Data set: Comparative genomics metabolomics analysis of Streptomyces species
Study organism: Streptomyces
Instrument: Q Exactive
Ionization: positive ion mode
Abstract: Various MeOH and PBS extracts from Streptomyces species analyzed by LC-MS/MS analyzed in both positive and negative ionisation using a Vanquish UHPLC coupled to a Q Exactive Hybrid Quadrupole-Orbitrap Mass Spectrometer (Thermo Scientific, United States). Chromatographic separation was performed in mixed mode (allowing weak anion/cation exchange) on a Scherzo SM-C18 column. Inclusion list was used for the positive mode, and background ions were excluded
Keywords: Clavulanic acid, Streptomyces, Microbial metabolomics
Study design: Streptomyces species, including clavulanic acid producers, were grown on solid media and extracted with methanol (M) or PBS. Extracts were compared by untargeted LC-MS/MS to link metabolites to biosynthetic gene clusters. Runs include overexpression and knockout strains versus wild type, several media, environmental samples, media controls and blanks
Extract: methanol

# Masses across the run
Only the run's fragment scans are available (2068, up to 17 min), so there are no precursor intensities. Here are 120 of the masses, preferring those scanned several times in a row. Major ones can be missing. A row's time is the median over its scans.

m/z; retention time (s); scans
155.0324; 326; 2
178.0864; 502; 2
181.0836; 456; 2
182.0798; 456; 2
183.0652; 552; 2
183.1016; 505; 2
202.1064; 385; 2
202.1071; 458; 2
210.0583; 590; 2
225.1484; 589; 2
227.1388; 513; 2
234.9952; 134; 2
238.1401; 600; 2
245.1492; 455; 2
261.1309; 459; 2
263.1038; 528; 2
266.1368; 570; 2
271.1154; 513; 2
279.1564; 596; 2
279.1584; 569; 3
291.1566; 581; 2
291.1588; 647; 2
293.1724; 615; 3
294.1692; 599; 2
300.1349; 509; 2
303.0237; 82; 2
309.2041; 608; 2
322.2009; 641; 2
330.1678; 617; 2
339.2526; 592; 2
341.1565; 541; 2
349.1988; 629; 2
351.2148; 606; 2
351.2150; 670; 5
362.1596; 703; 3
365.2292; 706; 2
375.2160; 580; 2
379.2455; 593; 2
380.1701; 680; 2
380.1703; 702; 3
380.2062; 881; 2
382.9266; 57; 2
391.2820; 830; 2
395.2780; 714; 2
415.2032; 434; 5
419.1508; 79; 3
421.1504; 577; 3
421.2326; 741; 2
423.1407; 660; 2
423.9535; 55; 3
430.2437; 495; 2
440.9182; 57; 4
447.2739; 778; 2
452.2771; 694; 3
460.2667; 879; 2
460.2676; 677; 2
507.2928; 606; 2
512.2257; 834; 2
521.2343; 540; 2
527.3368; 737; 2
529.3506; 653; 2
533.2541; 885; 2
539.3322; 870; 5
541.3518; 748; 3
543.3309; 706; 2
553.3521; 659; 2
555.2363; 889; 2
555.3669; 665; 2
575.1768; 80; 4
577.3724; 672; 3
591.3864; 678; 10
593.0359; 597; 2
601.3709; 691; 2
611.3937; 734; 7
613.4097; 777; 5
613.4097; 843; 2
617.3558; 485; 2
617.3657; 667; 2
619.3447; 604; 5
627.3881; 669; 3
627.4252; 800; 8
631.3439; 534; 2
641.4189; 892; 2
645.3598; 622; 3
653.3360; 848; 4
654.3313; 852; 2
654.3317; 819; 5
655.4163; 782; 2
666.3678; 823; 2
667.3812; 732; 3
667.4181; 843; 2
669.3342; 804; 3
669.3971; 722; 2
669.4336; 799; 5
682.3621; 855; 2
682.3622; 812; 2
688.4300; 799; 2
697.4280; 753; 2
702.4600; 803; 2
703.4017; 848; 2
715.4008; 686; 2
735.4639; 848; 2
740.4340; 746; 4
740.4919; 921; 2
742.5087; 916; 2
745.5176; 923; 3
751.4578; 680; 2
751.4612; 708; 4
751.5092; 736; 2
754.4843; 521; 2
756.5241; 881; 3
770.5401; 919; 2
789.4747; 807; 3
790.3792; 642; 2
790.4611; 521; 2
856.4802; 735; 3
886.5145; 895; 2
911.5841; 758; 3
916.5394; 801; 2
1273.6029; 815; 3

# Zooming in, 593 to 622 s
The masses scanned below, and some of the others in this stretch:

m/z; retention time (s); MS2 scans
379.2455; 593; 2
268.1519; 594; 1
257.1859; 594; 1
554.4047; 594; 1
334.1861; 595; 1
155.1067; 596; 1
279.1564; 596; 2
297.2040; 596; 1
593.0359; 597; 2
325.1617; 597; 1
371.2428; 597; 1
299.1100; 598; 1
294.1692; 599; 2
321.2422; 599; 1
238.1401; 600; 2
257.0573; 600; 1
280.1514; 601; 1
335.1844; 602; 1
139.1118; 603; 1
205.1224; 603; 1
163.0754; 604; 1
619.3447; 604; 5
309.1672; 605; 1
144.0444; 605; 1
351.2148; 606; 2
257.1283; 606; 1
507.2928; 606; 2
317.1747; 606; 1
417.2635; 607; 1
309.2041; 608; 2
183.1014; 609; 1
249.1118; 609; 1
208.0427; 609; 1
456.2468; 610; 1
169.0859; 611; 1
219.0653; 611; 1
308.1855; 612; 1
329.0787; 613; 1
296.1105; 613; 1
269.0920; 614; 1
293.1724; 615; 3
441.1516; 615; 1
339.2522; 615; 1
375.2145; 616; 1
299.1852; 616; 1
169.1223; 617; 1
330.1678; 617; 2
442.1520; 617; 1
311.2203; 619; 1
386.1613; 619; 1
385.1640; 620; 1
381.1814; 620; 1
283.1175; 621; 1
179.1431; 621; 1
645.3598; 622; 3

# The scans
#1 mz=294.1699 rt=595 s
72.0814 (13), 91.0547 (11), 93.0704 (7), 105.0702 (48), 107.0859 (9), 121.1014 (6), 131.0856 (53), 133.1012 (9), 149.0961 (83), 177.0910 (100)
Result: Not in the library, but it fragments like C-7-methyl substituted CFA-Ile (CCC(C)C(NC(=O)C1=CC(C)CC2C(=O)CCC12)C(=O)O) offset by -14.0157 = -CH2. Ion C16H24NO4+, neutral C16H23NO4. Probably one CH2 fewer (demethylated form or lower homolog); the site is not known.
Fragment ions:
m/z 72.0814 C4H10N+
m/z 91.0547 C7H7+
m/z 93.0704 C7H9+
m/z 105.0702 C8H9+ loss of C8H15NO4
m/z 107.0859 C8H11+ loss of C8H13NO4
m/z 121.1014 C9H13+ loss of C7H11NO4
m/z 131.0856 C10H11+ loss of C6H13NO4
m/z 133.1012 C10H13+ loss of C6H11NO4
m/z 149.0961 C10H13O+ loss of C6H11NO3
m/z 177.0910 C11H13O2+ loss of C5H11NO2

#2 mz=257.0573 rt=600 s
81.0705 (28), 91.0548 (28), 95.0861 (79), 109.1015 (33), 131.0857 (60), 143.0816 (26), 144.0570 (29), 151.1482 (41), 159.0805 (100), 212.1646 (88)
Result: Precursor loses H3PO4 to 159.0805. Fragments with one fitting formula: 159.0805 C11H11O+, 143.0816 C6H11N2O2+, 131.0857 C10H11+, 109.1015 C8H13+, 95.0861 C7H11+, 91.0548 C7H7+, 81.0705 C6H9+. Often a marker: 91.0548 (benzyl or tropylium); isomers are possible.

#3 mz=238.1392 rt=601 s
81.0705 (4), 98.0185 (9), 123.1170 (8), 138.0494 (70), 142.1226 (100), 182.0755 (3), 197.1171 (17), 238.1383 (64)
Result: Fragments with one fitting formula: 123.1170 C9H15+.

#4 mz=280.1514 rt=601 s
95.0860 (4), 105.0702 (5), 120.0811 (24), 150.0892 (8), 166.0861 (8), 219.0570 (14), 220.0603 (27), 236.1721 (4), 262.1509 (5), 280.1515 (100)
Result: Fragments with one fitting formula: 95.0860 C7H11+.

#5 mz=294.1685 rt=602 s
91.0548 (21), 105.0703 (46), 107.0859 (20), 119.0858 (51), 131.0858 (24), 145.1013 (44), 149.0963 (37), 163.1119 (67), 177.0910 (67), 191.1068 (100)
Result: Fragments with one fitting formula: 163.1119 C11H15O+, 149.0963 C10H13O+, 145.1013 C11H13+, 131.0858 C10H11+, 119.0858 C9H11+, 107.0859 C8H11+, 105.0703 C8H9+, 91.0548 C7H7+. Often a marker: 91.0548 (benzyl or tropylium); isomers are possible.

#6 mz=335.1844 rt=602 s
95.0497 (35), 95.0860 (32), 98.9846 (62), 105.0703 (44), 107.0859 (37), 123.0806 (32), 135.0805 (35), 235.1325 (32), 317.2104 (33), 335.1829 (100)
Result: Formula candidates: C14H28ClN4O3+, score 0.14. Fragments with one fitting formula: 135.0805 C9H11O+, 123.0806 C8H11O+, 107.0859 C8H11+, 105.0703 C8H9+, 95.0860 C7H11+, 95.0497 C6H7O+.

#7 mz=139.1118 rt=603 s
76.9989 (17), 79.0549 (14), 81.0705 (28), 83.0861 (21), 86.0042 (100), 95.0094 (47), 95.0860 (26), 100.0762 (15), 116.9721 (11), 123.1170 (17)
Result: Composition C9H15O+; not identified further. Some main peaks are unassigned, so the spectrum may be mixed.

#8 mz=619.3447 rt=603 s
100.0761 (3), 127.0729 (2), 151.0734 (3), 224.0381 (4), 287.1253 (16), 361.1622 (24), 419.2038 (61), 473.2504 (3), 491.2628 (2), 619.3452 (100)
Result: C32H52NaO10+; most likely C32H52O10 as [M+Na]+. No structure assigned.

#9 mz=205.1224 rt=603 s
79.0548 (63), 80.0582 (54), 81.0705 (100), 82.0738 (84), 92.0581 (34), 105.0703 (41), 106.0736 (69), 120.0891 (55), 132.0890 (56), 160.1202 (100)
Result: Tentative composition C13H17O2+. Some main peaks are unassigned, so the spectrum may be mixed.

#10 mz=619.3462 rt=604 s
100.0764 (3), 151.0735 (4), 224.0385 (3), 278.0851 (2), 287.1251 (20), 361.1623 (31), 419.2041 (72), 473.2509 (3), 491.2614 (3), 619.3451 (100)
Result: C32H52NaO10+; most likely C32H52O10 as [M+Na]+. No structure assigned. Confidence 0.89.
Fragment ions:
m/z 151.0735 C7H12NaO2+
m/z 361.1623 C18H26NaO6+
m/z 419.2041 C21H32NaO7+
m/z 619.3451 C32H52NaO10+ (precursor)

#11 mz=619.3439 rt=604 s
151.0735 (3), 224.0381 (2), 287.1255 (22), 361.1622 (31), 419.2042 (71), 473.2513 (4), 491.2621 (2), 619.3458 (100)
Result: C32H52NaO10+; most likely C32H52O10 as [M+Na]+. No structure assigned. Confidence 0.89.
Fragment ions:
m/z 151.0735 C7H12NaO2+
m/z 287.1255 C15H20NaO4+
m/z 361.1622 C18H26NaO6+
m/z 419.2042 C21H32NaO7+
m/z 473.2513 C25H38NaO7+ loss of C7H14O3
m/z 619.3458 C32H52NaO10+ (precursor)

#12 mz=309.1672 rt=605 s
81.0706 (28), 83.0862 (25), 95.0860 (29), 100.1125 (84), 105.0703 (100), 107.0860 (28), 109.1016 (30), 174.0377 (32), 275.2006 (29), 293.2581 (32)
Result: Tentative composition C15H26NaO5+. Another ion of the same compound would help confirm this. Confidence 0.52.
Fragment ions:
m/z 81.0706 C6H9+
m/z 83.0862 C6H11+
m/z 95.0860 C7H11+
m/z 105.0703 C8H9+
m/z 107.0860 C8H11+
m/z 109.1016 C8H13+

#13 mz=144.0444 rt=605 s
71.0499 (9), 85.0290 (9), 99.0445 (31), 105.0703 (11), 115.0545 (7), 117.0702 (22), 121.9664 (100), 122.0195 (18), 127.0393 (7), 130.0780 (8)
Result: Tentative composition C9H6NO+. Another ion of the same compound would help confirm this. Some main peaks are unassigned, so the spectrum may be mixed.

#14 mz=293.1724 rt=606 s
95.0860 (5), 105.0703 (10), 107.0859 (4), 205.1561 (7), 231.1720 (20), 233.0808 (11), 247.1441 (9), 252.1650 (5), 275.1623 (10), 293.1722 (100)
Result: C15H26NaO4+; most likely C15H26O4 as [M+Na]+. No structure assigned. This scan alone may not settle the call. Confidence 0.79.
Fragment ions:
m/z 95.0860 C7H11+ loss of C8H15NaO4
m/z 105.0703 C8H9+
m/z 107.0859 C8H11+ loss of C7H15NaO4
m/z 205.1561 C12H22NaO+ loss of C3H4O3
m/z 231.1720 C14H24NaO+ loss of CH2O3
m/z 275.1623 C15H24NaO3+ loss of H2O
m/z 293.1722 C15H26NaO4+ (precursor)

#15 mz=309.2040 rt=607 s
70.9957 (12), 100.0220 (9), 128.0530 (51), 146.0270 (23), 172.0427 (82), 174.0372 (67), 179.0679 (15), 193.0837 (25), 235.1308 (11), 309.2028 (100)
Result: Tentative composition C16H30NaO4+. This scan alone may not settle the call.

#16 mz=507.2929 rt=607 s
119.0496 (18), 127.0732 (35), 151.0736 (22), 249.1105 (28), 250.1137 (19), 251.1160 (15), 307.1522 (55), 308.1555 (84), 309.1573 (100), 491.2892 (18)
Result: Not annotated.

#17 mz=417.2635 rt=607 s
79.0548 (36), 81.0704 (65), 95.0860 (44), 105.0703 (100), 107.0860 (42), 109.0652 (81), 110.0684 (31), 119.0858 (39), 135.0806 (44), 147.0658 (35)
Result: Composition C25H37O5+; not identified further. Confidence 0.99.
Fragment ions:
m/z 79.0548 C6H7+
m/z 81.0704 C6H9+
m/z 95.0860 C7H11+
m/z 105.0703 C8H9+
m/z 107.0860 C8H11+
m/z 109.0652 C7H9O+
m/z 119.0858 C9H11+
m/z 135.0806 C9H11O+
m/z 147.0658 C6H11O4+

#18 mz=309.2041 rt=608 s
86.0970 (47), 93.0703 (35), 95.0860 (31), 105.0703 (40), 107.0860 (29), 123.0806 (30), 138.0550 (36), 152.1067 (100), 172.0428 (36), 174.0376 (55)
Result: Fragments with one fitting formula: 107.0860 C8H11+, 105.0703 C8H9+, 95.0860 C7H11+, 93.0703 C7H9+, 86.0970 C5H12N+. Often a marker: 86.0970 (leucine or isoleucine immonium); isomers are possible.

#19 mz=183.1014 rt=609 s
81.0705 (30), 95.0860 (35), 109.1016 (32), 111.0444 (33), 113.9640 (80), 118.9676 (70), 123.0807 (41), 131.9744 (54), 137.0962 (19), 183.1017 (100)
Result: C10H15O3+; most likely C10H14O3 as [M+H]+. No structure assigned. Confidence 0.86.
Fragment ions:
m/z 81.0705 C6H9+ loss of C4H6O3
m/z 95.0860 C7H11+ loss of C3H4O3
m/z 109.1016 C8H13+ loss of C2H2O3
m/z 111.0444 C6H7O2+ loss of C4H8O
m/z 123.0807 C8H11O+ loss of C2H4O2
m/z 137.0962 C9H13O+ loss of CH2O2
m/z 183.1017 C10H15O3+ (precursor)

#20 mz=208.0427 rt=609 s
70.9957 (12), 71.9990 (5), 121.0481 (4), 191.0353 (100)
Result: Tentative composition C10H10NO2S+. Some main peaks are unassigned, so the spectrum may be mixed.

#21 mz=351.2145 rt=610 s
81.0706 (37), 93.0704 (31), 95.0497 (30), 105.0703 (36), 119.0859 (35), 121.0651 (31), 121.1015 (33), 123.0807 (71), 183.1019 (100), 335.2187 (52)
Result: C18H32NaO5+; most likely C18H32O5 as [M+Na]+. No structure assigned. This scan alone may not settle the call. Confidence 0.73.
Fragment ions:
m/z 81.0706 C6H9+
m/z 93.0704 C7H9+
m/z 95.0497 C6H7O+
m/z 105.0703 C8H9+
m/z 119.0859 C9H11+
m/z 121.0651 C8H9O+
m/z 121.1015 C9H13+
m/z 123.0807 C8H11O+
m/z 183.1019 C10H15O3+ loss of C8H17NaO2

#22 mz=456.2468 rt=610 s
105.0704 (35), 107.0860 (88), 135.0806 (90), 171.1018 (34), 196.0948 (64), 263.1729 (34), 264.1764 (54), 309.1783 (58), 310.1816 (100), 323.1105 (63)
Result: Fragments with one fitting formula: 171.1018 C9H15O3+, 135.0806 C9H11O+, 107.0860 C8H11+, 105.0704 C8H9+.

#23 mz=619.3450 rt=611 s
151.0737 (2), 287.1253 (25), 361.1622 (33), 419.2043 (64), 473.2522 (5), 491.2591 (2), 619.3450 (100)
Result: C32H52NaO10+; most likely C32H52O10 as [M+Na]+. No structure assigned. Confidence 0.89.
Fragment ions:
m/z 287.1253 C15H20NaO4+
m/z 361.1622 C18H26NaO6+
m/z 419.2043 C21H32NaO7+
m/z 473.2522 C25H38NaO7+ loss of C7H14O3
m/z 619.3450 C32H52NaO10+ (precursor)

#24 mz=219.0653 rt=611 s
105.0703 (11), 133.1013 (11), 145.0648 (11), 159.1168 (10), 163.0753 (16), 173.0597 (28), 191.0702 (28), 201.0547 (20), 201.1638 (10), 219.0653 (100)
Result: C12H11O4+; most likely C12H10O4 as [M+H]+. No structure assigned. Confidence 0.84.
Candidates for C12H10O4 [M+H]+, with the chance of each:
Orthosporinin, CC=Cc1cc2cc(O)cc(O)c2c(=O)o1 0.11
other 0.89
Fragment ions:
m/z 105.0703 C8H9+ loss of C4H2O4
m/z 145.0648 C10H9O+ loss of C2H2O3
m/z 163.0753 C10H11O2+ loss of C2O2
m/z 173.0597 C11H9O2+ loss of CH2O2
m/z 191.0702 C11H11O3+ loss of CO
m/z 201.0547 C12H9O3+ loss of H2O
m/z 219.0653 C12H11O4+ (precursor)

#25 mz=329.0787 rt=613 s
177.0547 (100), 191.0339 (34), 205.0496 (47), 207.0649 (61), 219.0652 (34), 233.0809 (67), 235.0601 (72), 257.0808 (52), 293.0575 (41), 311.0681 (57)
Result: [M+H]+ of C15H17ClO6; a weak lead is Peyroisocoumarin A, COc1cc(O)c2c(=O)oc(CC(O)C(Cl)C(C)O)cc2c1 or something close to it. Confidence 0.52. Likely class: Isocoumarins and derivatives.
Candidates for C15H17ClO6 [M+H]+, with the chance of each:
Peyroisocoumarin A, COc1cc(O)c2c(=O)oc(CC(O)C(Cl)C(C)O)cc2c1 0.41
COc1cc(O)c2c(=O)oc(CC(O)CC(O)CCl)cc2c1 (in silico) 0.03
other 0.56
Fragment ions:
m/z 177.0547 C10H9O3+ loss of C5H9ClO3
m/z 191.0339 C10H7O4+ loss of C5H11ClO2
m/z 205.0496 C11H9O4+ loss of C4H9ClO2
m/z 207.0649 C11H11O4+ loss of C4H7ClO2
m/z 219.0652 C12H11O4+ loss of C3H7ClO2
m/z 233.0809 C13H13O4+ loss of C2H5ClO2
m/z 235.0601 C12H11O5+ loss of C3H7ClO
m/z 257.0808 C15H13O4+
m/z 293.0575 C15H14ClO4+ loss of 2 H2O
m/z 311.0681 C15H16ClO5+ loss of H2O

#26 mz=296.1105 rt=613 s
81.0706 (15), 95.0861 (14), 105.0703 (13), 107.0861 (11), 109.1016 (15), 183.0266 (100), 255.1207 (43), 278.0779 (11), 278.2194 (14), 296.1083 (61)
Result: Fragments with one fitting formula: 109.1016 C8H13+, 107.0861 C8H11+, 105.0703 C8H9+, 95.0861 C7H11+.

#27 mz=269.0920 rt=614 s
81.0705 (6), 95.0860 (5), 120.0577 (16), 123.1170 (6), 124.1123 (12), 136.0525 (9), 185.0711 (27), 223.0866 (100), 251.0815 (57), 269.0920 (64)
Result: Tentatively 4-oxo-4-(9H-pyrido[3,4-b]indol-1-yl)butanoic acid, O=C(O)CCC(=O)c1nccc2c1[nH]c1ccccc12 (C15H12N2O3, [M+H]+). Confidence 0.50.
Candidates for C15H12N2O3 [M+H]+, with the chance of each:
4-oxo-4-(9H-pyrido[3,4-b]indol-1-yl)butanoic acid, O=C(O)CCC(=O)c1nccc2c1[nH]c1ccccc12 0.50
other 0.50
Fragment ions:
m/z 120.0577 C8H8O+•
m/z 185.0711 C11H9N2O+ loss of C4H4O2
m/z 223.0866 C14H11N2O+ loss of CH2O2
m/z 251.0815 C15H11N2O2+ loss of H2O
m/z 269.0920 C15H13N2O3+ (precursor)

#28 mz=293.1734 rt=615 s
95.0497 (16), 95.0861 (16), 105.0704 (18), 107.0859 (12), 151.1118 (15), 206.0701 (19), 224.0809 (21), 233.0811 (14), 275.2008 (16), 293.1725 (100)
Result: Fragments with one fitting formula: 151.1118 C10H15O+, 107.0859 C8H11+, 105.0704 C8H9+, 95.0861 C7H11+, 95.0497 C6H7O+.

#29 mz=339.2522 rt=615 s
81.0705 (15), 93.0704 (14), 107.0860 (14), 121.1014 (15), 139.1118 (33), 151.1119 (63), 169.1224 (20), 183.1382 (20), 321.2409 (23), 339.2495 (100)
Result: Fragments with one fitting formula: 169.1224 C10H17O2+, 151.1119 C10H15O+, 139.1118 C9H15O+, 121.1014 C9H13+, 107.0860 C8H11+, 93.0704 C7H9+, 81.0705 C6H9+.

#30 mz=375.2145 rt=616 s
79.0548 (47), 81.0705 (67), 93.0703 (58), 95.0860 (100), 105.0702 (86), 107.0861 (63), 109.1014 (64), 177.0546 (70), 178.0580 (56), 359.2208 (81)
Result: Fragments with one fitting formula: 109.1014 C8H13+, 107.0861 C8H11+, 105.0702 C8H9+, 95.0860 C7H11+, 93.0703 C7H9+, 81.0705 C6H9+, 79.0548 C6H7+.

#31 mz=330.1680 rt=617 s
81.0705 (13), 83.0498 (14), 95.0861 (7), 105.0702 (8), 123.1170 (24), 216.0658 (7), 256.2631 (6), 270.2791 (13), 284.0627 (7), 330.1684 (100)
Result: C17H25NNaO4+; most likely C17H25NO4 as [M+Na]+. No structure assigned. Another ion of the same compound would help confirm this. Confidence 0.74.
Fragment ions:
m/z 81.0705 C6H9+
m/z 83.0498 C5H7O+
m/z 95.0861 C7H11+
m/z 105.0702 C8H9+
m/z 123.1170 C9H15+
m/z 330.1684 C17H25NNaO4+ (precursor)

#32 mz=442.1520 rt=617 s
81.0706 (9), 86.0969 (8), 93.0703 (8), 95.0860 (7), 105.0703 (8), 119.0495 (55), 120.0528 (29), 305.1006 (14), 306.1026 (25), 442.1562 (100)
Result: Fragments with one fitting formula: 105.0703 C8H9+, 95.0860 C7H11+, 93.0703 C7H9+, 86.0969 C5H12N+, 81.0706 C6H9+.

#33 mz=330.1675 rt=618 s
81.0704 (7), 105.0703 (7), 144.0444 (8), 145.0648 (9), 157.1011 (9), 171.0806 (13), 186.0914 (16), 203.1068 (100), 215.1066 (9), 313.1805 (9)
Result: C17H25NNaO4+; most likely C17H25NO4 as [M+Na]+. No structure assigned. Another ion of the same compound would help confirm this. Confidence 0.82.
Fragment ions:
m/z 81.0704 C6H9+
m/z 105.0703 C8H9+
m/z 144.0444 C9H6NO+
m/z 145.0648 C10H9O+ loss of C7H16NNaO3
m/z 157.1011 C12H13+ loss of C5H12NNaO4
m/z 171.0806 C12H11O+
m/z 186.0914 C12H12NO+
m/z 203.1068 C13H15O2+ loss of C4H10NNaO2
m/z 215.1066 C14H15O2+

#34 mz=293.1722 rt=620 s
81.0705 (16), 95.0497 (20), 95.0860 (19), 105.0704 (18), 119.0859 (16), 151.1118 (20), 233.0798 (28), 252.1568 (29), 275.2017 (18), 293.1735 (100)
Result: Fragments with one fitting formula: 151.1118 C10H15O+, 95.0860 C7H11+, 95.0497 C6H7O+, 81.0705 C6H9+.

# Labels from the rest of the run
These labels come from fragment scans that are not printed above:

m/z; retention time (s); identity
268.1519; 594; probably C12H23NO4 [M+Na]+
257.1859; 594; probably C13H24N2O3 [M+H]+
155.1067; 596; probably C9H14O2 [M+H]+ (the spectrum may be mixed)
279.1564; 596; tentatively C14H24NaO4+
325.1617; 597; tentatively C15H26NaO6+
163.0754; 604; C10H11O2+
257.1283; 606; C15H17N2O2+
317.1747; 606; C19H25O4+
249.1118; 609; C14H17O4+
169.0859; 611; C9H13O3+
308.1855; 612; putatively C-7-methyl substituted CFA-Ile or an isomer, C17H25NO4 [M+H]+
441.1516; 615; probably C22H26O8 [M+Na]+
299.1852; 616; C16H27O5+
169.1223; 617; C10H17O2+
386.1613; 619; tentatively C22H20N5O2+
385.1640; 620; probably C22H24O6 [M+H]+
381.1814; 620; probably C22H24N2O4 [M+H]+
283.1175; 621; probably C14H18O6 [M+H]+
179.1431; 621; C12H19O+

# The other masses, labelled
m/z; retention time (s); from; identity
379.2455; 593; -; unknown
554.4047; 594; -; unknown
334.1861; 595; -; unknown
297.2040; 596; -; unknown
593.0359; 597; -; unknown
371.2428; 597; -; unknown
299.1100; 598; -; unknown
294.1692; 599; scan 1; C16H24NO4+
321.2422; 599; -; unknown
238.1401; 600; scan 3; unknown
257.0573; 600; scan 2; unknown
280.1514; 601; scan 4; unknown
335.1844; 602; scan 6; unknown
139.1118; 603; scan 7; probably C9H15O+ (the spectrum may be mixed)
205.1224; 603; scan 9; tentatively C13H17O2+ (the spectrum may be mixed)
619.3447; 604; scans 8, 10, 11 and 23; probably C32H52O10 [M+Na]+
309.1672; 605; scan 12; tentatively C15H26NaO5+
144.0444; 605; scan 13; tentatively C9H6NO+ (the spectrum may be mixed)
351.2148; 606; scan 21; probably C18H32O5 [M+Na]+
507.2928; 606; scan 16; unknown
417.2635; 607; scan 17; C25H37O5+
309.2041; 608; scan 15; tentatively C16H30NaO4+
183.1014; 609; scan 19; probably C10H14O3 [M+H]+
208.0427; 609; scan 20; tentatively C10H10NO2S+ (the spectrum may be mixed)
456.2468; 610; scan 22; unknown
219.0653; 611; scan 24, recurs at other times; probably C12H10O4 [M+H]+ (perhaps background, or a peak's tail)
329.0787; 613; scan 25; tentatively Peyroisocoumarin A or an isomer, C15H17ClO6 [M+H]+
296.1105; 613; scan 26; unknown
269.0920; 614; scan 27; tentatively 4-oxo-4-(9H-pyrido[3,4-b]indol-1-yl)butanoic acid, C15H12N2O3 [M+H]+
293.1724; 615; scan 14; probably C15H26O4 [M+Na]+
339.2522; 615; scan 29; unknown
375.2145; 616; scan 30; unknown
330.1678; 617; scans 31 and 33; probably C17H25NO4 [M+Na]+
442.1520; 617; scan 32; unknown
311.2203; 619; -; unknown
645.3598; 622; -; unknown